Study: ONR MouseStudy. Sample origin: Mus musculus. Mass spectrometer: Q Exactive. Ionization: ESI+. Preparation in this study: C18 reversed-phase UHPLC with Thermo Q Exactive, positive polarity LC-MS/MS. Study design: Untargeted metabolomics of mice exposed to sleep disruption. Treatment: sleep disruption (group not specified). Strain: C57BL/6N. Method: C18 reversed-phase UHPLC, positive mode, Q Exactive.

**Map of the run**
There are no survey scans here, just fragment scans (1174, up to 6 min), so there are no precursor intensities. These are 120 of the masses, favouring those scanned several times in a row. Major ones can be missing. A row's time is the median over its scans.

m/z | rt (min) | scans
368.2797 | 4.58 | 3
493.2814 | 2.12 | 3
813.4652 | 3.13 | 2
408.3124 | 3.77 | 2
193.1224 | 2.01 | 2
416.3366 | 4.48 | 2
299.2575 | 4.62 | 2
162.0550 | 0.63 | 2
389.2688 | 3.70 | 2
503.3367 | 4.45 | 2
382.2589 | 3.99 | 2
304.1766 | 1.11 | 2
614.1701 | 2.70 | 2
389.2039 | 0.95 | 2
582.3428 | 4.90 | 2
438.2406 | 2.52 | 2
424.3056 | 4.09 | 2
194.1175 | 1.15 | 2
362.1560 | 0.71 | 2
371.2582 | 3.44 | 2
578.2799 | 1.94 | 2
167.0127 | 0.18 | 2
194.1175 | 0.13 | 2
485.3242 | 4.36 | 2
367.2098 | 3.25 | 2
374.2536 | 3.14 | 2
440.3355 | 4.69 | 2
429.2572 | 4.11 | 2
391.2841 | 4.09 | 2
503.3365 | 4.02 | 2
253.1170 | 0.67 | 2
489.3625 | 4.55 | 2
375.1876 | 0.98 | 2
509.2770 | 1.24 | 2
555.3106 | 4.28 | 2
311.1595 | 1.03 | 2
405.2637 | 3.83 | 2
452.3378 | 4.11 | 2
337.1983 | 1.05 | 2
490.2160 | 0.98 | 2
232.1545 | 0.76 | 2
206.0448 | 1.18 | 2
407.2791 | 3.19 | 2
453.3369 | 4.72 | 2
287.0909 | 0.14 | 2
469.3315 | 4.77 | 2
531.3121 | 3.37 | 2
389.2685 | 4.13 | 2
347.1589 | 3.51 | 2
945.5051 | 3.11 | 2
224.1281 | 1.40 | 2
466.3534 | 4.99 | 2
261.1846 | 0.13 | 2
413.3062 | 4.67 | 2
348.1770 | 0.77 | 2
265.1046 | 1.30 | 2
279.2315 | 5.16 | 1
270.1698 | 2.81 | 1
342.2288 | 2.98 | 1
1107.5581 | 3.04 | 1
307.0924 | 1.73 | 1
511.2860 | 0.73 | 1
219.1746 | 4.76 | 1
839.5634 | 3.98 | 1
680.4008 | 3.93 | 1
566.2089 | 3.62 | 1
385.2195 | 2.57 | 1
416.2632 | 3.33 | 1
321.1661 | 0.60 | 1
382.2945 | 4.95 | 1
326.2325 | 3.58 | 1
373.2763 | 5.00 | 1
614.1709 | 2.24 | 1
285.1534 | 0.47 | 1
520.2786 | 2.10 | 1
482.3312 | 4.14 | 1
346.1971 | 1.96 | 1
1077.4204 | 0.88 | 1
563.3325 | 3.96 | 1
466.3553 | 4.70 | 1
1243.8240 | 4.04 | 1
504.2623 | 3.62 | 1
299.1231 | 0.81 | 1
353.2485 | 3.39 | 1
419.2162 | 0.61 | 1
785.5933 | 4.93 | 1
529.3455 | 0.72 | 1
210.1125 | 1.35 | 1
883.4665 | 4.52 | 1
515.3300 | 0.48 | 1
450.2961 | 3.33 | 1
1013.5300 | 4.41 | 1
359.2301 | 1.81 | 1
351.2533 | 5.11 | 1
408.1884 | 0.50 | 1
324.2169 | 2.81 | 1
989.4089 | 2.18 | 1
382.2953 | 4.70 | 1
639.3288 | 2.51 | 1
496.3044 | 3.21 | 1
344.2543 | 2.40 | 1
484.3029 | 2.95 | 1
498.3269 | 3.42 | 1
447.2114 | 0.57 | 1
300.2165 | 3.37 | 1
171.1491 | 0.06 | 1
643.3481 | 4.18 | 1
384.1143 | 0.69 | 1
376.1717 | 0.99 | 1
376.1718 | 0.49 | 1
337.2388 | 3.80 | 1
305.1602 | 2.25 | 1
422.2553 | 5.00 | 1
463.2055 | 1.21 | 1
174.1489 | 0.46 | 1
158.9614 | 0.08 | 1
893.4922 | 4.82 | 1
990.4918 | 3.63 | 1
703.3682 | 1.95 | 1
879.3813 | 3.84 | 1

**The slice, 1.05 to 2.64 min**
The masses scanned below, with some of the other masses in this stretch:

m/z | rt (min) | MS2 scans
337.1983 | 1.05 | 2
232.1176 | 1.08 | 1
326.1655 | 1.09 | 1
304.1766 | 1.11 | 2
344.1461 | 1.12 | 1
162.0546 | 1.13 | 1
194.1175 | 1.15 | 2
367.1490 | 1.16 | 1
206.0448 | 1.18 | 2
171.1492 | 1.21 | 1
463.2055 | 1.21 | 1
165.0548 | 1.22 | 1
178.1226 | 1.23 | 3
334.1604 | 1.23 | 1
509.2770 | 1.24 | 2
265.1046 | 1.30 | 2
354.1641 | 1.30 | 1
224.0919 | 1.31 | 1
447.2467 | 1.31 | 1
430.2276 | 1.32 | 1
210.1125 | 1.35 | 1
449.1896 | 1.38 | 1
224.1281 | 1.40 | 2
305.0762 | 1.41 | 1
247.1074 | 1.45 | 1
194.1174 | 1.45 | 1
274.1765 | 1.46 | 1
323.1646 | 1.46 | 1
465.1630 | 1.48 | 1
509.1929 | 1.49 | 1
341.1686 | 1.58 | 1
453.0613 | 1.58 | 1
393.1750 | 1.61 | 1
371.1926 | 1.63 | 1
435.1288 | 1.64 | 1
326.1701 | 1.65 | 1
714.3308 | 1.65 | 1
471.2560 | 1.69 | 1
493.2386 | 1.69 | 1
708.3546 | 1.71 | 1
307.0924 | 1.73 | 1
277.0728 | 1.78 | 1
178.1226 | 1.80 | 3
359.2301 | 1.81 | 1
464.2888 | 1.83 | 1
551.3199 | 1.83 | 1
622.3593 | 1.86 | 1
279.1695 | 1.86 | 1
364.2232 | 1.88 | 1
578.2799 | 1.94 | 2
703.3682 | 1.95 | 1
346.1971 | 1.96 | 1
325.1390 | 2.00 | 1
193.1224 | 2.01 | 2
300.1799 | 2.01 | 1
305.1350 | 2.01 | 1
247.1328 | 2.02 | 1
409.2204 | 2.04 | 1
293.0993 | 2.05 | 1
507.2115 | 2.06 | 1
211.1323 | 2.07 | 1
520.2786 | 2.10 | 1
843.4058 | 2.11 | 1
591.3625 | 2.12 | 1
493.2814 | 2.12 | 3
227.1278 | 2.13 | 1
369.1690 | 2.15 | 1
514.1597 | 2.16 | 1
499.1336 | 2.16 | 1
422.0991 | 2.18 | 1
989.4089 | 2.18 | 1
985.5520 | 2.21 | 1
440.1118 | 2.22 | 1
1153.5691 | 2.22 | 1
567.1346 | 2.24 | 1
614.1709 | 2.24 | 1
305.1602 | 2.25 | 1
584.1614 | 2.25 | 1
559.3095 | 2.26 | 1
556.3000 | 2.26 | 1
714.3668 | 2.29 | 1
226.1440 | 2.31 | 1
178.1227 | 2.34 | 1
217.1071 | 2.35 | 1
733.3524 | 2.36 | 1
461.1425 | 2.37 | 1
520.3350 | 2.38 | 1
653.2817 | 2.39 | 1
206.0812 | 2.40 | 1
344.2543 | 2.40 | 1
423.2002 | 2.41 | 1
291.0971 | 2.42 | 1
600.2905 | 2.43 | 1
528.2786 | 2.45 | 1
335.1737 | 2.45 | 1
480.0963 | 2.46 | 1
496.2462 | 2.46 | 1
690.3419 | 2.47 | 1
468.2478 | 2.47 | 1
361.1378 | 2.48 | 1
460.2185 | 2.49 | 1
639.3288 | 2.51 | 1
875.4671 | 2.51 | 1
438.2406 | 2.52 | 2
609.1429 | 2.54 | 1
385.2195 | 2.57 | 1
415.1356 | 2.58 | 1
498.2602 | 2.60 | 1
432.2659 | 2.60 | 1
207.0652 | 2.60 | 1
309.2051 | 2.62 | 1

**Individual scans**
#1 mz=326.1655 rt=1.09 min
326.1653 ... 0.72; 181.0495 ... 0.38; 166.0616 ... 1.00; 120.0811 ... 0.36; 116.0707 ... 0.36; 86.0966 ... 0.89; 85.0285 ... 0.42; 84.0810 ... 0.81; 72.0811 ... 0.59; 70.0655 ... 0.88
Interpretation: Small ions: 120.0811 C8H10N+, 116.0707 C5H10NO2+, 86.0966 C5H12N+, 85.0285 C4H5O2+, 84.0810 C5H10N+, 72.0811 C4H10N+, 70.0655 C4H8N+.

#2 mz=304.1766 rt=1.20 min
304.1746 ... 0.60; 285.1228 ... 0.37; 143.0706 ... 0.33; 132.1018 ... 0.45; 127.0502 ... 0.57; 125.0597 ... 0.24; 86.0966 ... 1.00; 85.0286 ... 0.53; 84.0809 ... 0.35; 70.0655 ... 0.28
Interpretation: acylcarnitine; CAR 7:1;O2; C14H25NO6; [M+H]+.
Annotated peaks: m/z 70.0655 C4H8N+; m/z 84.0809 C5H10N+; m/z 85.0286 C4H5O2+; m/z 86.0966 C5H12N+; m/z 125.0597 C7H9O2+ (C7H17NO4 lost); m/z 132.1018 C6H14NO2+ (C8H12O4 lost); m/z 143.0706 C7H11O3+ (C7H15NO3 lost); m/z 304.1746 precursor

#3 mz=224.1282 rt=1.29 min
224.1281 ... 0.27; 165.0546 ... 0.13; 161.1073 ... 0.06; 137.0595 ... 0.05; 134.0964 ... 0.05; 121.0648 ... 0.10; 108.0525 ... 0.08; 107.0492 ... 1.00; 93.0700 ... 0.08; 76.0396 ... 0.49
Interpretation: Ion formula C12H18NO3+; adduct and structure open.
Annotated peaks: m/z 76.0396 C2H6NO2+ (C10H12O lost); m/z 93.0700 C7H9+ (C5H9NO3 lost); m/z 107.0492 C7H7O+ (C5H11NO2 lost); m/z 121.0648 C8H9O+ (C4H9NO2 lost); m/z 134.0964 C9H12N+ (C3H6O3 lost); m/z 137.0595 C8H9O2+ (C4H9NO lost); m/z 165.0546 C9H9O3+ (C3H9N lost); m/z 224.1281 precursor

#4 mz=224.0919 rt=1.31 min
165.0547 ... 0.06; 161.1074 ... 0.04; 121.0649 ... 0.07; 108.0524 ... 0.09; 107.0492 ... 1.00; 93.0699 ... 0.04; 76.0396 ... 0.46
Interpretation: [M+H]+ of C11H13NO4; best candidate, uncertain: 2-[3-(4-hydroxyphenyl)propanoylamino]acetic acid, O=C(O)CNC(=O)CCc1ccc(O)cc1.
Annotated peaks: m/z 76.0396 C2H6NO2+ (C9H8O2 lost); m/z 93.0699 C7H9+ (C4H5NO4 lost); m/z 107.0492 C7H7O+ (C4H7NO3 lost); m/z 121.0649 C8H9O+ (C3H5NO3 lost); m/z 165.0547 C9H9O3+ (C2H5NO lost)
Structure candidates for C11H13NO4 [M+H]+, most likely first: 53% 2-[3-(4-hydroxyphenyl)propanoylamino]acetic acid, O=C(O)CNC(=O)CCc1ccc(O)cc1; 47% other

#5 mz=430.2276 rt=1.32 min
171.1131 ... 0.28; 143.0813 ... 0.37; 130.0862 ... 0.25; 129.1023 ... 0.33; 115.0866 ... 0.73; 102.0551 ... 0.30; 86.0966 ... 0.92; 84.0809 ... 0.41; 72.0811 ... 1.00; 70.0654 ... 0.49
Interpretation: Small ions: 143.0813 C6H11N2O2+, 115.0866 C5H11N2O+, 102.0551 C4H8NO2+, 86.0966 C5H12N+, 84.0809 C5H10N+, 72.0811 C4H10N+, 70.0654 C4H8N+.

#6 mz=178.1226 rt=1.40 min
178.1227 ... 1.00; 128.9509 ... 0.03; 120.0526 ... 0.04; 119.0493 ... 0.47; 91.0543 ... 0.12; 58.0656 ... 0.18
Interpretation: Ion formula C11H16NO+; adduct and structure open. Likely class: Benzene and substituted derivatives.
Annotated peaks: m/z 58.0656 C3H8N+ (C8H8O lost); m/z 91.0543 C7H7+ (C4H9NO lost); m/z 119.0493 C8H7O+ (C3H9N lost); m/z 178.1227 precursor
Structure candidates for C11H16NO [M]+, most likely first: 34% (3-formylphenyl)methyl-trimethylazanium, C[N+](C)(C)Cc1cccc(C=O)c1; 27% (2-formylphenyl)methyl-trimethylazanium, C[N+](C)(C)Cc1ccccc1C=O; 16% trimethyl(phenacyl)azanium, C[N+](C)(C)CC(=O)c1ccccc1; 4% (4-formylphenyl)methyl-trimethylazanium, C[N+](C)(C)Cc1ccc(C=O)cc1; 19% other

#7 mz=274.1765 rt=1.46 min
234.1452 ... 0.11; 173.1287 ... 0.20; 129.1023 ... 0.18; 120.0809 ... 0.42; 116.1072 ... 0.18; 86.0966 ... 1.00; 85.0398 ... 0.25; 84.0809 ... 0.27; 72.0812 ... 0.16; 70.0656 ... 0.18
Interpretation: Best ion formula, uncertain: C12H24N3O4+. This ion alone may not settle the call.
Annotated peaks: m/z 70.0656 C4H8N+; m/z 72.0812 C4H10N+; m/z 84.0809 C5H10N+ (C7H14N2O4 lost); m/z 85.0398 C3H5N2O+ (C9H19NO3 lost); m/z 86.0966 C5H12N+ (C7H12N2O4 lost); m/z 116.1072 C6H14NO+ (C6H10N2O3 lost); m/z 120.0809 C8H10N+; m/z 129.1023 C6H13N2O+ (C6H11NO3 lost); m/z 173.1287 C8H17N2O2+ (C4H7NO2 lost); m/z 234.1452 C9H20N3O4+ (C3H4 lost)

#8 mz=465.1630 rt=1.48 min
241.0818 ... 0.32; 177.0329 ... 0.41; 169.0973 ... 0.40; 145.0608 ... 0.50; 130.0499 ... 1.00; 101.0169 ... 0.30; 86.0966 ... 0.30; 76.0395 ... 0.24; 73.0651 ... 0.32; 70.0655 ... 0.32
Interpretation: Tentative formulas, best first: C23H26N2NaO7+, score 0.09. Small ions: 145.0608 C5H9N2O3+, 130.0499 C5H8NO3+, 86.0966 C5H12N+, 76.0395 C2H6NO2+, 73.0651 C4H9O+, 70.0655 C4H8N+.

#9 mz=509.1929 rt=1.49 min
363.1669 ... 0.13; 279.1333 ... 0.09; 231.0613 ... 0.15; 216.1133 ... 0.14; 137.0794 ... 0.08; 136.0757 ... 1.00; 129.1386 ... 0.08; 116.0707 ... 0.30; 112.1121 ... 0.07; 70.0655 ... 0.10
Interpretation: Small ions: 129.1386 C7H17N2+, 116.0707 C5H10NO2+, 112.1121 C7H14N+, 70.0655 C4H8N+.

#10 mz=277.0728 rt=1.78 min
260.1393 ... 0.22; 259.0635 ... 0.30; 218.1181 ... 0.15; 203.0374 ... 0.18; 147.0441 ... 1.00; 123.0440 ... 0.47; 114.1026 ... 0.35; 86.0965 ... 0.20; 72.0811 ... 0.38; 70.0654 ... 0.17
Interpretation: Tentative formulas, best first: C13H14N2O3P+, score 0.61. If right, neutral C13H13N2O3P, [M+H]+. Precursor loses H2O to 259.0635. Small ions: 72.0811 C4H10N+, 70.0654 C4H8N+.

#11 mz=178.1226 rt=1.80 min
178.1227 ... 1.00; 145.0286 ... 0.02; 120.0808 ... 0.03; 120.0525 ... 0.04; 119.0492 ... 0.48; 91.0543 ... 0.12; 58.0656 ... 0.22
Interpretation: Ion formula C11H16NO+; adduct and structure open. Likely class: Benzene and substituted derivatives.
Annotated peaks: m/z 58.0656 C3H8N+ (C8H8O lost); m/z 91.0543 C7H7+ (C4H9NO lost); m/z 119.0492 C8H7O+ (C3H9N lost); m/z 120.0808 C8H10N+ (C3H6O lost); m/z 178.1227 precursor
Structure candidates for C11H16NO [M]+, most likely first: 34% (3-formylphenyl)methyl-trimethylazanium, C[N+](C)(C)Cc1cccc(C=O)c1; 27% (2-formylphenyl)methyl-trimethylazanium, C[N+](C)(C)Cc1ccccc1C=O; 16% trimethyl(phenacyl)azanium, C[N+](C)(C)CC(=O)c1ccccc1; 4% (4-formylphenyl)methyl-trimethylazanium, C[N+](C)(C)Cc1ccc(C=O)cc1; 19% other

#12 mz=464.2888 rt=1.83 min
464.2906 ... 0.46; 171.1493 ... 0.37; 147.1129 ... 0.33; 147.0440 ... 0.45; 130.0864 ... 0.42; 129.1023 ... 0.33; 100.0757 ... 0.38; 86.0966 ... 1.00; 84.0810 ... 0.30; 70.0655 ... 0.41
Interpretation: Small ions: 147.1129 C6H15N2O2+, 86.0966 C5H12N+, 84.0810 C5H10N+, 70.0655 C4H8N+.

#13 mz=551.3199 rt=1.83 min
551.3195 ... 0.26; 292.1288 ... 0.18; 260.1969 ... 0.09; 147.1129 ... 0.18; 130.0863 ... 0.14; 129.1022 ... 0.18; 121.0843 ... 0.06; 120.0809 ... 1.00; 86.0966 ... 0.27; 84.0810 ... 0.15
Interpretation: Small ions: 147.1129 C6H15N2O2+, 120.0809 C8H10N+, 86.0966 C5H12N+, 84.0810 C5H10N+.

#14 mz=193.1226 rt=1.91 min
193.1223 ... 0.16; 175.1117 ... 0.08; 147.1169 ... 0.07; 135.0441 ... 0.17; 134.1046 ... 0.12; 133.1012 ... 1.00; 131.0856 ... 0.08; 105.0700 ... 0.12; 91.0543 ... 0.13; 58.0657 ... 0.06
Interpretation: Ion formula C12H17O2+; adduct and structure open.
Annotated peaks: m/z 91.0543 C7H7+ (C5H10O2 lost); m/z 105.0700 C8H9+ (C4H8O2 lost); m/z 131.0856 C10H11+ (C2H6O2 lost); m/z 133.1012 C10H13+ (C2H4O2 lost); m/z 135.0441 C8H7O2+ (C4H10 lost); m/z 147.1169 C11H15+ (CH2O2 lost); m/z 175.1117 C12H15O+ (H2O lost); m/z 193.1223 precursor

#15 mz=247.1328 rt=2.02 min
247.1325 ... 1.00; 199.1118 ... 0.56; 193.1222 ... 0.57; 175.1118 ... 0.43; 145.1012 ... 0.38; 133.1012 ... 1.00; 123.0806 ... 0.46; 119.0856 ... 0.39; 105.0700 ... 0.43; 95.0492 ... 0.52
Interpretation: Small ions: 145.1012 C11H13+, 133.1012 C10H13+, 119.0856 C9H11+, 105.0700 C8H9+.

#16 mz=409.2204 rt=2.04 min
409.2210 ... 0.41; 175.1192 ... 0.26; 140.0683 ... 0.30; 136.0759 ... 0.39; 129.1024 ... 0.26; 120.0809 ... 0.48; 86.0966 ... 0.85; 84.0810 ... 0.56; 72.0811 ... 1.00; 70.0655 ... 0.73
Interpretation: Small ions: 120.0809 C8H10N+, 86.0966 C5H12N+, 84.0810 C5H10N+, 72.0811 C4H10N+, 70.0655 C4H8N+.

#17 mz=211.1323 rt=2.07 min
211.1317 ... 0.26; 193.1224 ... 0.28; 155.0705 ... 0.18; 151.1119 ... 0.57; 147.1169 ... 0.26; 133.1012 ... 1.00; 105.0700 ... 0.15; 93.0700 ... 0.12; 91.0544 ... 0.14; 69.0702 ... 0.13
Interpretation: Putatively Jasmonic acid (C12H18O3, [M+H]+): C(=CCC)CC1C(=O)CCC1CC(=O)O.
Annotated peaks: m/z 69.0702 C5H9+ (*CC=CCC); m/z 91.0544 C7H7+ (C5H12O3 lost); m/z 93.0700 C7H9+ (C5H10O3 lost); m/z 105.0700 C8H9+ (C4H10O3 lost); m/z 133.1012 C10H13+ (C2H6O3 lost); m/z 147.1169 C11H15+ (CH2O2 + H2O lost); m/z 151.1119 C10H15O+ (*C1CCC(=O)C1CC=CCC); m/z 155.0705 C8H11O3+ (*CC1C(=O)CCC1CC(=O)O); m/z 193.1224 C12H17O2+ (H2O lost); m/z 211.1317 precursor

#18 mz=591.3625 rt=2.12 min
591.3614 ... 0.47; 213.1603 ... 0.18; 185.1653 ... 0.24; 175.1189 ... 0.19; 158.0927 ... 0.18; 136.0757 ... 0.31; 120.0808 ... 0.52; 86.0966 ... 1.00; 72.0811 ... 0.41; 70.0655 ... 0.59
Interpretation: Small ions: 120.0808 C8H10N+, 86.0966 C5H12N+, 72.0811 C4H10N+, 70.0655 C4H8N+.

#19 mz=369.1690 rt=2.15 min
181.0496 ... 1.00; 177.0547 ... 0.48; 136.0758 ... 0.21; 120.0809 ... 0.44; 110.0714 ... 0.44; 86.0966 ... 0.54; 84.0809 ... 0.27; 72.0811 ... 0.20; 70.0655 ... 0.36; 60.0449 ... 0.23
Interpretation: Small ions: 120.0809 C8H10N+, 86.0966 C5H12N+, 84.0809 C5H10N+, 72.0811 C4H10N+, 70.0655 C4H8N+, 60.0449 C2H6NO+.

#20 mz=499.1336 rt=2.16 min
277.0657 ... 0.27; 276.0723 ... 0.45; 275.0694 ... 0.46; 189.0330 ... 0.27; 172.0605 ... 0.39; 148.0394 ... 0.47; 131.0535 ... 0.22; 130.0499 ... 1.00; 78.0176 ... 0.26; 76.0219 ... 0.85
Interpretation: Small ions: 130.0499 C5H8NO3+.

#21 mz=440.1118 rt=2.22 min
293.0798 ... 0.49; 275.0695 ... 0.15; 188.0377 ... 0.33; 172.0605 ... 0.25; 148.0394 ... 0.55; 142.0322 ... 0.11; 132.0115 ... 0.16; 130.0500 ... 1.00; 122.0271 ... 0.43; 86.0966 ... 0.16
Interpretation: Ion C18H22N3O8S+, likely [M+H]+ of C18H21N3O8S; structure open. Likely class: Carboxylic acids and derivatives.
Annotated peaks: m/z 86.0966 C5H12N+; m/z 122.0271 C3H8NO2S+; m/z 130.0500 C5H8NO3+; m/z 132.0115 C4H6NO2S+; m/z 142.0322 C6H8NOS+; m/z 148.0394 C8H6NO2+; m/z 172.0605 C7H10NO4+; m/z 188.0377 C7H10NO3S+; m/z 275.0695 C10H15N2O5S+ (C8H7NO3 lost); m/z 293.0798 C10H17N2O6S+ (C8H5NO2 lost)
Structure candidates for C18H21N3O8S [M+H]+, most likely first: 12% CC(=O)NC(CCC(=O)NC(CSC(=O)c1ccccc1NC=O)C(=O)O)C(=O)O (in silico); 88% other

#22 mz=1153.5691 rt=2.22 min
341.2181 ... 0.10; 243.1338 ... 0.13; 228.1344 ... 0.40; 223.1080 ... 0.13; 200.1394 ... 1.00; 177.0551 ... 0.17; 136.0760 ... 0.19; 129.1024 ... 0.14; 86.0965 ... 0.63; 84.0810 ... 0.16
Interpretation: Small ions: 136.0760 C8H10NO+, 129.1024 C6H13N2O+, 86.0965 C5H12N+, 84.0810 C5H10N+.

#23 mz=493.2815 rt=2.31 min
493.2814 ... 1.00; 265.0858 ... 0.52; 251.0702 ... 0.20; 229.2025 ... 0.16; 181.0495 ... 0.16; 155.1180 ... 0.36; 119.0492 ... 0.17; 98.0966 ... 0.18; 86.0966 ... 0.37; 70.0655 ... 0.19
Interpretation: Best ion formula, uncertain: C28H37N4O4+.
Annotated peaks: m/z 70.0655 C4H8N+; m/z 86.0966 C5H12N+; m/z 98.0966 C6H12N+; m/z 119.0492 C8H7O+; m/z 155.1180 C8H15N2O+; m/z 181.0495 C9H9O4+; m/z 229.2025 C11H25N4O+; m/z 251.0702 C16H11O3+; m/z 265.0858 C17H13O3+; m/z 493.2814 precursor
Structure candidates for C28H36N4O4 [M+H]+, most likely first: 21% O=C1C2c3cc(ccc3OC2c2ccc(O)cc2)C2CC(O)=NCCCN1CCCCNCCCN2; 79% other

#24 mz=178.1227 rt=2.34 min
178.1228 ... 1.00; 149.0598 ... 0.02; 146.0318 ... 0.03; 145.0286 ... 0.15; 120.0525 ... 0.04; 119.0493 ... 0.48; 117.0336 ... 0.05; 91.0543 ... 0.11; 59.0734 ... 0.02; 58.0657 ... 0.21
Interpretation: Ion formula C11H16NO+; adduct and structure open.
Annotated peaks: m/z 58.0657 C3H8N+ (C8H8O lost); m/z 91.0543 C7H7+ (C4H9NO lost); m/z 119.0493 C8H7O+ (C3H9N lost); m/z 178.1228 precursor
Structure candidates for C11H16NO [M]+, most likely first: 16% (2-formylphenyl)methyl-trimethylazanium, C[N+](C)(C)Cc1ccccc1C=O; 9% trimethyl(phenacyl)azanium, C[N+](C)(C)CC(=O)c1ccccc1; 6% (3-formylphenyl)methyl-trimethylazanium, C[N+](C)(C)Cc1cccc(C=O)c1; 69% other

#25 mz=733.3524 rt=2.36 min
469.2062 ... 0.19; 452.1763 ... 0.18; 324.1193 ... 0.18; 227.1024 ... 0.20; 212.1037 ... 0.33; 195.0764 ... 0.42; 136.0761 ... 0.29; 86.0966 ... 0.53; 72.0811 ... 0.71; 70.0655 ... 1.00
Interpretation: Best ion formula, uncertain: C33H49N8O11+.
Annotated peaks: m/z 70.0655 C4H8N+; m/z 72.0811 C4H10N+; m/z 86.0966 C5H12N+; m/z 136.0761 C8H10NO+; m/z 195.0764 C9H11N2O3+; m/z 212.1037 C9H14N3O3+; m/z 227.1024 C10H15N2O4+

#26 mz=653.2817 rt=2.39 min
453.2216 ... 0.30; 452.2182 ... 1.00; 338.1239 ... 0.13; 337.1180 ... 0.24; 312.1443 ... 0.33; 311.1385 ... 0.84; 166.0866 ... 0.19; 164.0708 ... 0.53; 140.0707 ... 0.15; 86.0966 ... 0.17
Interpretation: Small ions: 86.0966 C5H12N+.

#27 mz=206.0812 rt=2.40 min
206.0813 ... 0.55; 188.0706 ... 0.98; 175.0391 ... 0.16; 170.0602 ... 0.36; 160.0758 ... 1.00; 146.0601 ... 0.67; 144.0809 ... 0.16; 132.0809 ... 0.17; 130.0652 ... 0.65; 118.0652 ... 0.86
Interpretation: Indolelactic acid, C11H11NO3, [M+H]+, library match (level 2). SMILES O=C(O)C(O)Cc1c[nH]c2ccccc12. (Indoles and derivatives).
Annotated peaks: m/z 118.0652 C8H8N+ (*c1c[nH]c2ccccc12); m/z 130.0652 C9H8N+ indolylmethyl (quinolinium); m/z 132.0809 C9H10N+ (*Cc1c[nH]c2ccccc12); m/z 144.0809 C10H10N+ (CH2O3 lost); m/z 146.0601 C9H8NO+ (C2H4O2 lost); m/z 160.0758 C10H10NO+ (CH2O2 lost); m/z 170.0602 C11H8NO+ (2 H2O lost); m/z 188.0706 C11H10NO2+ (H2O lost); m/z 206.0813 precursor

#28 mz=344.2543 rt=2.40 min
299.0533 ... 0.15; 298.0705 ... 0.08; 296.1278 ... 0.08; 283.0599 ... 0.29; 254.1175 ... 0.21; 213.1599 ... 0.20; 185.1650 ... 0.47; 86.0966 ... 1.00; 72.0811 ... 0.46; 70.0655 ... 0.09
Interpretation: Ion C17H34N3O4+, likely [M+H]+ of C17H33N3O4; structure open. Likely class: Polypeptides.
Annotated peaks: m/z 70.0655 C4H8N+; m/z 72.0811 C4H10N+; m/z 86.0966 C5H12N+; m/z 185.1650 C10H21N2O+ (C7H13NO3 lost); m/z 213.1599 C11H21N2O2+ (C6H13NO2 lost)
Structure candidates for C17H33N3O4 [M+H]+, most likely first: 6% Val-Ile-Ile, CCC(C)C(NC(=O)C(NC(=O)C(N)C(C)C)C(C)CC)C(=O)O; 4% Val-Ile-Leu, CCC(C)C(NC(=O)C(N)C(C)C)C(=O)NC(CC(C)C)C(=O)O; 3% Val-Leu-Ile, CCC(C)C(NC(=O)C(CC(C)C)NC(=O)C(N)C(C)C)C(=O)O; 87% other

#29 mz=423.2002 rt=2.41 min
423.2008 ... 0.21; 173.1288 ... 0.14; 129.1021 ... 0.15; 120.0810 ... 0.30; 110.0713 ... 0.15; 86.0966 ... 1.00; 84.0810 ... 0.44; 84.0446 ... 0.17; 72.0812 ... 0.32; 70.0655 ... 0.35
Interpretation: Ion C21H28N4NaO4+, likely [M+Na]+ of C21H28N4O4; structure open. This ion alone may not settle the call.
Annotated peaks: m/z 70.0655 C4H8N+; m/z 72.0812 C4H10N+; m/z 84.0446 C4H6NO+; m/z 84.0810 C5H10N+; m/z 86.0966 C5H12N+; m/z 110.0713 C5H8N3+; m/z 120.0810 C8H10N+; m/z 129.1021 C6H13N2O+; m/z 173.1288 C8H17N2O2+; m/z 423.2008 precursor

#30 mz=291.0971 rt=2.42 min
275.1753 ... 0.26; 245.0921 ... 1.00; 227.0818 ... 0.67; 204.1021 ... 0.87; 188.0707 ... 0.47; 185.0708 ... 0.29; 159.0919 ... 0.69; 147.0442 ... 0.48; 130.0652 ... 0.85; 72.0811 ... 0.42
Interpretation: [M+H]+ of C14H14N2O5; best candidate, uncertain: Malonyltryptophan, O=C(O)CC(=O)NC(Cc1c[nH]c2ccccc12)C(=O)O. Likely class: Carboxylic acids and derivatives.
Annotated peaks: m/z 72.0811 C4H10N+; m/z 130.0652 C9H8N+ (C5H7NO5 lost); m/z 147.0442 C9H7O2+ (C5H8N2O3 lost); m/z 159.0919 C10H11N2+ (C4H4O5 lost); m/z 185.0708 C11H9N2O+ (C3H6O4 lost); m/z 188.0707 C11H10NO2+ (C3H5NO3 lost); m/z 204.1021 C12H14NO2+ (C2HNO3 lost); m/z 227.0818 C13H11N2O2+ (CH2O2 + H2O lost); m/z 245.0921 C13H13N2O3+ (CH2O2 lost)
Structure candidates for C14H14N2O5 [M+H]+, most likely first: 67% Malonyltryptophan, O=C(O)CC(=O)NC(Cc1c[nH]c2ccccc12)C(=O)O; 33% other

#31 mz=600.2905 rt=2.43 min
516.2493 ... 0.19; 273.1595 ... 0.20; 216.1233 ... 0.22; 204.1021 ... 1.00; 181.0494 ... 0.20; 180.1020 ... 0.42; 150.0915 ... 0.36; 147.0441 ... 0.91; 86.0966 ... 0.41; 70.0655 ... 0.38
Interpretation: Ion C31H42N3O9+, likely [M+H]+ of C31H41N3O9; structure open.
Annotated peaks: m/z 70.0655 C4H8N+; m/z 86.0966 C5H12N+; m/z 147.0441 C9H7O2+; m/z 150.0915 C9H12NO+; m/z 180.1020 C10H14NO2+; m/z 181.0494 C9H9O4+; m/z 204.1021 C12H14NO2+; m/z 216.1233 C10H18NO4+; m/z 273.1595 C16H21N2O2+; m/z 516.2493 C30H34N3O5+

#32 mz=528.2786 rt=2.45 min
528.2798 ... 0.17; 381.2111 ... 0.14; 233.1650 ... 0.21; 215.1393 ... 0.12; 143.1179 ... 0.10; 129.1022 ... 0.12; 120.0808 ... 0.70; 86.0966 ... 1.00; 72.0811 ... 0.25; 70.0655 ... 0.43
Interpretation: Ion C25H39N5NaO6+, likely [M+Na]+ of C25H39N5O6; structure open. Likely class: Polypeptides.
Annotated peaks: m/z 70.0655 C4H8N+; m/z 72.0811 C4H10N+; m/z 86.0966 C5H12N+; m/z 120.0808 C8H10N+; m/z 129.1022 C6H13N2O+; m/z 143.1179 C7H15N2O+; m/z 215.1393 C10H19N2O3+; m/z 233.1650 C14H21N2O+; m/z 528.2798 precursor

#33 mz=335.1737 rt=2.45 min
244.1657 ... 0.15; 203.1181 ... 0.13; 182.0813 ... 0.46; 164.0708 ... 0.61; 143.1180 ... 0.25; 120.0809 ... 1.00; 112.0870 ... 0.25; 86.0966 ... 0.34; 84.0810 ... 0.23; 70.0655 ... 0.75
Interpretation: Small ions: 120.0809 C8H10N+, 86.0966 C5H12N+, 84.0810 C5H10N+, 70.0655 C4H8N+.

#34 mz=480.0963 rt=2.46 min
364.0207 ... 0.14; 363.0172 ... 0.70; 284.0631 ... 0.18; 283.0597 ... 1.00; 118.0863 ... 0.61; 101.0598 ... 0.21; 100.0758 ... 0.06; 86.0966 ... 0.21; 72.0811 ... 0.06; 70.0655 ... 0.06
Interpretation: Small ions: 118.0863 C5H12NO2+, 86.0966 C5H12N+, 72.0811 C4H10N+, 70.0655 C4H8N+.

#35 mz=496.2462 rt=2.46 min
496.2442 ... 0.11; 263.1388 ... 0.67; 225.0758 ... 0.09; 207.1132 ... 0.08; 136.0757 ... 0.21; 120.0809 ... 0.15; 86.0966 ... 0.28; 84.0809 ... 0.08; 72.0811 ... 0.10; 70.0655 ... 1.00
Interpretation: Ion C27H34N3O6+, likely [M+H]+ of C27H33N3O6; structure open. A better scan would help confirm this.
Annotated peaks: m/z 70.0655 C4H8N+; m/z 72.0811 C4H10N+; m/z 84.0809 C5H10N+; m/z 86.0966 C5H12N+; m/z 120.0809 C8H10N+; m/z 136.0757 C8H10NO+; m/z 207.1132 C11H15N2O2+; m/z 225.0758 C11H13O5+; m/z 263.1388 C14H19N2O3+; m/z 496.2442 precursor
Structure candidates for C27H33N3O6 [M+H]+, most likely first: 6% COc1ccc2cc1Oc1cc(cc(OC)c1O)C=CC(=O)NCCCCNCCCNC(=O)C=C2; 4% COc1cc2ccc1Oc1cc(cc(OC)c1O)C=CC(=O)NCCCCNCCCNC(=O)C=C2 (in silico); 3% COc1c2ccc(c1OC)Oc1cc(ccc1O)C=CC(=O)NCCCNCCCCNC(=O)C=C2; 87% other

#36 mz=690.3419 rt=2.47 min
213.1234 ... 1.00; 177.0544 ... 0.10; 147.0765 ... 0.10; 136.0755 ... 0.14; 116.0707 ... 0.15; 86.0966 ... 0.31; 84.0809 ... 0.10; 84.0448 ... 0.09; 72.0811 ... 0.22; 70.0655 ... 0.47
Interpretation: Ion C30H52N5O11S+, likely [M+H]+ of C30H51N5O11S; structure open. A better scan would help confirm this.
Annotated peaks: m/z 70.0655 C4H8N+; m/z 72.0811 C4H10N+; m/z 84.0448 C4H6NO+; m/z 84.0809 C5H10N+; m/z 86.0966 C5H12N+; m/z 116.0707 C5H10NO2+; m/z 136.0755 C8H10NO+; m/z 147.0765 C5H11N2O3+; m/z 177.0544 C10H9O3+; m/z 213.1234 C10H17N2O3+
Structure candidates for C30H51N5O11S [M+H]+, most likely first: 15% CSCCC(NCC(=O)C(O)C(O)C(O)CO)C(=O)NC(C)C(=O)NC(CC(C)C)C(=O)N1CCCC1C(=O)N1CCCC1C(=O)O (in silico); 85% other

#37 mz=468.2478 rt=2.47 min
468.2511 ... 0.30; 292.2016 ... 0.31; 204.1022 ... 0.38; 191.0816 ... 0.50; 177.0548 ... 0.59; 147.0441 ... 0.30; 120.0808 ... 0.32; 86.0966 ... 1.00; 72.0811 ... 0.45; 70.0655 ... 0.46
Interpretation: Tentatively COc1cc(C=CC(=O)N(CCCCN)CCCNC(=O)C=Cc2ccc(O)cc2)ccc1O or a related isomer (C26H33N3O5, [M+H]+).
Annotated peaks: m/z 70.0655 C4H8N+; m/z 72.0811 C4H10N+; m/z 86.0966 C5H12N+; m/z 120.0808 C8H10N+; m/z 147.0441 C9H7O2+; m/z 177.0548 C10H9O3+; m/z 191.0816 C10H11N2O2+; m/z 204.1022 C12H14NO2+; m/z 292.2016 C16H26N3O2+ (C10H8O3 lost); m/z 468.2511 precursor
Structure candidates for C26H33N3O5 [M+H]+, most likely first: 8% COc1cc(C=CC(=O)N(CCCCN)CCCNC(=O)C=Cc2ccc(O)cc2)ccc1O; 7% COc1cc(C=CC(=O)NCCCCNCCCNC(=O)C=Cc2ccc(O)cc2)ccc1O; 6% COc1cc(C=CC(=O)NCCCN(CCCCN)C(=O)C=Cc2ccc(O)cc2)ccc1O; 6% COc1cc(C=CC(=O)NCCCNCCCCNC(=O)C=Cc2ccc(O)cc2)ccc1O; 73% other

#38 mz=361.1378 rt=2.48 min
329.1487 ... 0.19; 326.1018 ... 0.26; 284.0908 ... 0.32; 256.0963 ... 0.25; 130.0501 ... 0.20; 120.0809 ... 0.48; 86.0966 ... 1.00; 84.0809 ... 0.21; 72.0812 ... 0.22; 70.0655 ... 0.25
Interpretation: Tentative formulas, best first: C18H21N2O6+, score 0.10. Precursor loses H2O + NH3 to 326.1018. Small ions: 130.0501 C5H8NO3+, 120.0809 C8H10N+, 86.0966 C5H12N+, 84.0809 C5H10N+, 72.0812 C4H10N+, 70.0655 C4H8N+.

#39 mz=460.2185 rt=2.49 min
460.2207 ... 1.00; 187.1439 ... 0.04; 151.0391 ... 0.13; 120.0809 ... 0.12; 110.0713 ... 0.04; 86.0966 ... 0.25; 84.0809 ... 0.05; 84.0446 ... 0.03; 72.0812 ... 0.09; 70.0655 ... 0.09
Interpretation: Ion C25H31N3NaO4+, likely [M+Na]+ of C25H31N3O4; structure open.
Annotated peaks: m/z 70.0655 C4H8N+; m/z 72.0812 C4H10N+; m/z 84.0446 C4H6NO+; m/z 84.0809 C5H10N+; m/z 86.0966 C5H12N+; m/z 110.0713 C5H8N3+; m/z 120.0809 C8H10N+; m/z 151.0391 C8H7O3+; m/z 187.1439 C9H19N2O2+; m/z 460.2207 precursor
Structure candidates for C25H31N3O4 [M+Na]+, most likely first: 14% Dicoumaroyl Spermidine, O=C(C=Cc1ccc(O)cc1)NCCCCNCCCNC(=O)C=Cc1ccc(O)cc1; 13% O=C1CC(c2ccc(O)cc2)NCCCN(C(=O)C=Cc2ccc(O)cc2)CCCCN1; 8% Lunarine, O=C1CCC23C=CC(=O)NCCCCNCCCNC(=O)C=Cc4ccc(c2c4)OC3C1; 65% other

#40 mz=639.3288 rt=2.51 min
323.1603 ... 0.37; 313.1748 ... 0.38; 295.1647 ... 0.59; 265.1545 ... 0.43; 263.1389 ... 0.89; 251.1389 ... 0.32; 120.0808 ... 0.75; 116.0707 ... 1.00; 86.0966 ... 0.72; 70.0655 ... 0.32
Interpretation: Small ions: 120.0808 C8H10N+, 116.0707 C5H10NO2+, 86.0966 C5H12N+, 70.0655 C4H8N+.

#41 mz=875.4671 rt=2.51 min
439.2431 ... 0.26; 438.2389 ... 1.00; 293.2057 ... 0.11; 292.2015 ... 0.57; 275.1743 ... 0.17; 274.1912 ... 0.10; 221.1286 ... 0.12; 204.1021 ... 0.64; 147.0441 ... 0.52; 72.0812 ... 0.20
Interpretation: Comes out with scan 39, and together they fit one molecule, C25H31N3O4, as [M+Na]+ there and [2M+H]+ here. So this ion is probably C50H63N6O8+.
Annotated peaks: m/z 72.0812 C4H10N+; m/z 147.0441 C9H7O2+; m/z 204.1021 C12H14NO2+; m/z 221.1286 C12H17N2O2+; m/z 274.1912 C16H24N3O+; m/z 292.2015 C16H26N3O2+; m/z 438.2389 C25H32N3O4+

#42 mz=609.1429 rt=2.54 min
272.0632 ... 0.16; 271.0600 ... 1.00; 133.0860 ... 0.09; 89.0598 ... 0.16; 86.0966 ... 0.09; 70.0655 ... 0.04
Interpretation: Ion C27H29O16+, likely [M+H]+ of C27H28O16; structure open. Likely class: Flavonoids.
Annotated peaks: m/z 89.0598 C4H9O2+; m/z 133.0860 C6H13O3+; m/z 271.0600 C15H11O5+

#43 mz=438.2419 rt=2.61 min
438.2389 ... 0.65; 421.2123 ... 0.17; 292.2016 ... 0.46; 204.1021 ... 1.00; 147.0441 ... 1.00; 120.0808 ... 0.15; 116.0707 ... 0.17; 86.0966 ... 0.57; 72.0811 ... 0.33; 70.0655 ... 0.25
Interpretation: [M+H]+ of C25H31N3O4; best candidate, uncertain: Dicoumaroyl Spermidine, O=C(C=Cc1ccc(O)cc1)NCCCCNCCCNC(=O)C=Cc1ccc(O)cc1.
Annotated peaks: m/z 70.0655 C4H8N+; m/z 72.0811 C4H10N+; m/z 86.0966 C5H12N+; m/z 116.0707 C5H10NO2+; m/z 120.0808 C8H10N+; m/z 147.0441 C9H7O2+; m/z 204.1021 C12H14NO2+; m/z 292.2016 C16H26N3O2+ (C9H6O2 lost); m/z 421.2123 C25H29N2O4+ (NH3 lost); m/z 438.2389 precursor
Structure candidates for C25H31N3O4 [M+H]+, most likely first: 64% Dicoumaroyl Spermidine, O=C(C=Cc1ccc(O)cc1)NCCCCNCCCNC(=O)C=Cc1ccc(O)cc1; 5% O=C1CC(c2ccc(O)cc2)NCCCN(C(=O)C=Cc2ccc(O)cc2)CCCCN1; 3% NCCCNCCCCN(C(=O)C=Cc1ccc(O)cc1)C(=O)C=Cc1ccc(O)cc1; 28% other

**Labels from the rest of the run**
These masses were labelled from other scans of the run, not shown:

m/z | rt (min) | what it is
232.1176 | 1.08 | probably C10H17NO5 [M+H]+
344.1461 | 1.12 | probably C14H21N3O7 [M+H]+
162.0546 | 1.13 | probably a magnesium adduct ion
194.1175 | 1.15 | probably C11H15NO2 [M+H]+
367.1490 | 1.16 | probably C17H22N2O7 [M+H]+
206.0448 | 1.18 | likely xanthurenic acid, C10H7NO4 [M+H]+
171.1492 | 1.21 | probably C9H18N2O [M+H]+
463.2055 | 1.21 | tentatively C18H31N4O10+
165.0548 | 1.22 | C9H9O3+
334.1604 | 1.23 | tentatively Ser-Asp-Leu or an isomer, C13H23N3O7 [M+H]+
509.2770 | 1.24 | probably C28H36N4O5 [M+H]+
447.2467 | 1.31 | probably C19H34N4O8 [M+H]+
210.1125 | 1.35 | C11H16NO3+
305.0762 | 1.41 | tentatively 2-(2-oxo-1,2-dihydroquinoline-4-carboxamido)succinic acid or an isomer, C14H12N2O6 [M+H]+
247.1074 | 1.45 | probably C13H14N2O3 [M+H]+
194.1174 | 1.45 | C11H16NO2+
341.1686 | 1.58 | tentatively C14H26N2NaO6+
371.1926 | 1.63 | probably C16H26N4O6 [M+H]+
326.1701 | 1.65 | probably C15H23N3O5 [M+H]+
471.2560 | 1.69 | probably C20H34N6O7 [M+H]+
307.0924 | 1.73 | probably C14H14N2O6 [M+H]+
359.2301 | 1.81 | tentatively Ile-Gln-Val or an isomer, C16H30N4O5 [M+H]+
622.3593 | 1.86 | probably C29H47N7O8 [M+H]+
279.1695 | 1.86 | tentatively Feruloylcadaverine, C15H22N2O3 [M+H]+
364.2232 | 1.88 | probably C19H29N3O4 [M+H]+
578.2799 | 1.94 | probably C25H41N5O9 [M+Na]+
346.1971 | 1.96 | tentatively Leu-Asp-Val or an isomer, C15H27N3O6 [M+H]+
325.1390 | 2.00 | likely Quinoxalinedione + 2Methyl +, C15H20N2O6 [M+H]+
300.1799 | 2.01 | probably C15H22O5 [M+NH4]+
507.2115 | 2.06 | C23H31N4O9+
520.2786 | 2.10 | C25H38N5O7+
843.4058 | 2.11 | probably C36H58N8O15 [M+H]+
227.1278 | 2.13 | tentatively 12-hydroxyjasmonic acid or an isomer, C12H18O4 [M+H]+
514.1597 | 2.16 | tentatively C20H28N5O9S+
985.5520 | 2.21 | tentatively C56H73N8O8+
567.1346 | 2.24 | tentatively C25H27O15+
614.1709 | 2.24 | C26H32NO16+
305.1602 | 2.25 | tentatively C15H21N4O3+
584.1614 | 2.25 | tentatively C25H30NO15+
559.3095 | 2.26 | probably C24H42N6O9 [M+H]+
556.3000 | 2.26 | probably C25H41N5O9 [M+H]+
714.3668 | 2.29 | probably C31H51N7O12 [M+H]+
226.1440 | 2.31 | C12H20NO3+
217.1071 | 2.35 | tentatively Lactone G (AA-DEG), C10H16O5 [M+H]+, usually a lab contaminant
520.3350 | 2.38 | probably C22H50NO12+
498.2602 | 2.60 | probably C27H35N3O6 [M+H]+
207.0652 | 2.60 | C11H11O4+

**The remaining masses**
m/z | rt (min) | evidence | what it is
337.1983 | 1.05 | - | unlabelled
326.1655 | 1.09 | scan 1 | unlabelled
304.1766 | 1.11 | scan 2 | CAR 7:1;O2, C14H25NO6 [M+H]+
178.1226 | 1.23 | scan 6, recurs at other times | C11H16NO+ (perhaps background, or a peak's tail)
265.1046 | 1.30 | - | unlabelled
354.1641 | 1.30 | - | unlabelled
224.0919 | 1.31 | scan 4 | tentatively 2-[3-(4-hydroxyphenyl)propanoylamino]acetic acid, C11H13NO4 [M+H]+
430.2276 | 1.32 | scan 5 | unlabelled
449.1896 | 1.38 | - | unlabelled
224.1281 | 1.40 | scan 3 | C12H18NO3+
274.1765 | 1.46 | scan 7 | tentatively C12H24N3O4+
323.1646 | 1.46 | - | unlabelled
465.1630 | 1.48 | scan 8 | unlabelled
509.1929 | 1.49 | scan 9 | unlabelled
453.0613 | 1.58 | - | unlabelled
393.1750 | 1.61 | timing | probably [M+Na]+ of the molecule that gives 371.1926 (C16H26N4O6)
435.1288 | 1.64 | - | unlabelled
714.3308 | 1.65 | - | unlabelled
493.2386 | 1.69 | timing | probably [M+Na]+ of the molecule that gives 471.2560 (C20H34N6O7)
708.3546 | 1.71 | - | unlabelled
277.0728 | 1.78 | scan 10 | unlabelled
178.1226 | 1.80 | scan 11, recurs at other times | C11H16NO+ (perhaps background, or a peak's tail)
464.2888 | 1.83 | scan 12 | unlabelled
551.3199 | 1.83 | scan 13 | unlabelled
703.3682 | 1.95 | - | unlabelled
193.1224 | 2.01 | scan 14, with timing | probably [M+H-H2O]+ of the molecule that gives 211.1323 (putatively Jasmonic acid)
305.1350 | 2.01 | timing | probably [M+Na]+ of the molecule that gives 300.1799 (C15H22O5)
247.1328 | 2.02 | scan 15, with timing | probably [M+H-2H2O]+ of the molecule that gives 300.1799 (C15H22O5)
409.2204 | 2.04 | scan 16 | unlabelled
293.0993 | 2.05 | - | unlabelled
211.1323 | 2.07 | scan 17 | putatively Jasmonic acid, C12H18O3 [M+H]+
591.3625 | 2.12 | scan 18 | unlabelled
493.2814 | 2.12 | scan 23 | tentatively C28H37N4O4+
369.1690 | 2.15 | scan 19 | unlabelled
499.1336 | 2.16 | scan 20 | unlabelled
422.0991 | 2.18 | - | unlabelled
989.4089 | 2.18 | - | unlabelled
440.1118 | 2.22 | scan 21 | probably C18H21N3O8S [M+H]+
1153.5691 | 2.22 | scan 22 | unlabelled
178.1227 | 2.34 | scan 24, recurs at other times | C11H16NO+ (perhaps background, or a peak's tail)
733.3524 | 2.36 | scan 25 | tentatively C33H49N8O11+
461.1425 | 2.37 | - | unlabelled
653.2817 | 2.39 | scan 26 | unlabelled
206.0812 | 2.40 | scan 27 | putatively Indolelactic acid, C11H11NO3 [M+H]+
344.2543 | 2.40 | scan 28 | probably C17H33N3O4 [M+H]+
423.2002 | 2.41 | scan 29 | probably C21H28N4O4 [M+Na]+
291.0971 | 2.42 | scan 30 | tentatively Malonyltryptophan, C14H14N2O5 [M+H]+
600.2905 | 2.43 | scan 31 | probably C31H41N3O9 [M+H]+
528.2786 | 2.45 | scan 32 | probably C25H39N5O6 [M+Na]+
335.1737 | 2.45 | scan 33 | unlabelled
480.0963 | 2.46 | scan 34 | unlabelled
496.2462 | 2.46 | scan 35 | probably C27H33N3O6 [M+H]+
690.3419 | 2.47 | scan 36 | probably C30H51N5O11S [M+H]+
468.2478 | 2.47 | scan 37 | tentatively COc1cc(C=CC(=O)N(CCCCN)CCCNC(=O)C=Cc2ccc(O)cc2)ccc1O or an isomer, C26H33N3O5 [M+H]+
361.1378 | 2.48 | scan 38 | unlabelled
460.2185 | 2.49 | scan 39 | probably C25H31N3O4 [M+Na]+
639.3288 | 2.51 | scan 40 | unlabelled
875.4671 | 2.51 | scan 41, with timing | probably [2M+H]+ of the molecule that gives 438.2406 (tentatively Dicoumaroyl Spermidine)
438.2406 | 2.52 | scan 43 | tentatively Dicoumaroyl Spermidine, C25H31N3O4 [M+H]+
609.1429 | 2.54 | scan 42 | probably C27H28O16 [M+H]+
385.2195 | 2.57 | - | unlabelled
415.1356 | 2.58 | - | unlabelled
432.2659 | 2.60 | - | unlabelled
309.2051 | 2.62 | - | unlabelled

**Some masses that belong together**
- At 1.63 min, 2 masses probably come from one molecule, C16H26N4O6: 371.1926 [M+H]+ and 393.1750 [M+Na]+.
- At 1.69 min, 2 masses probably come from one molecule, C20H34N6O7: 471.2560 [M+H]+ and 493.2386 [M+Na]+.
- At 2.01 min, 3 masses probably come from one molecule, C15H22O5: 300.1799 [M+NH4]+, 305.1350 [M+Na]+ and 247.1328 [M+H-2H2O]+.
- At 2.07 min, 2 masses probably come from one molecule, putatively Jasmonic acid (C12H18O3): 211.1323 [M+H]+ and 193.1224 [M+H-H2O]+.
- At 2.52 min, 2 masses probably come from one molecule, tentatively Dicoumaroyl Spermidine (C25H31N3O4): 438.2406 [M+H]+ and 875.4671 [2M+H]+.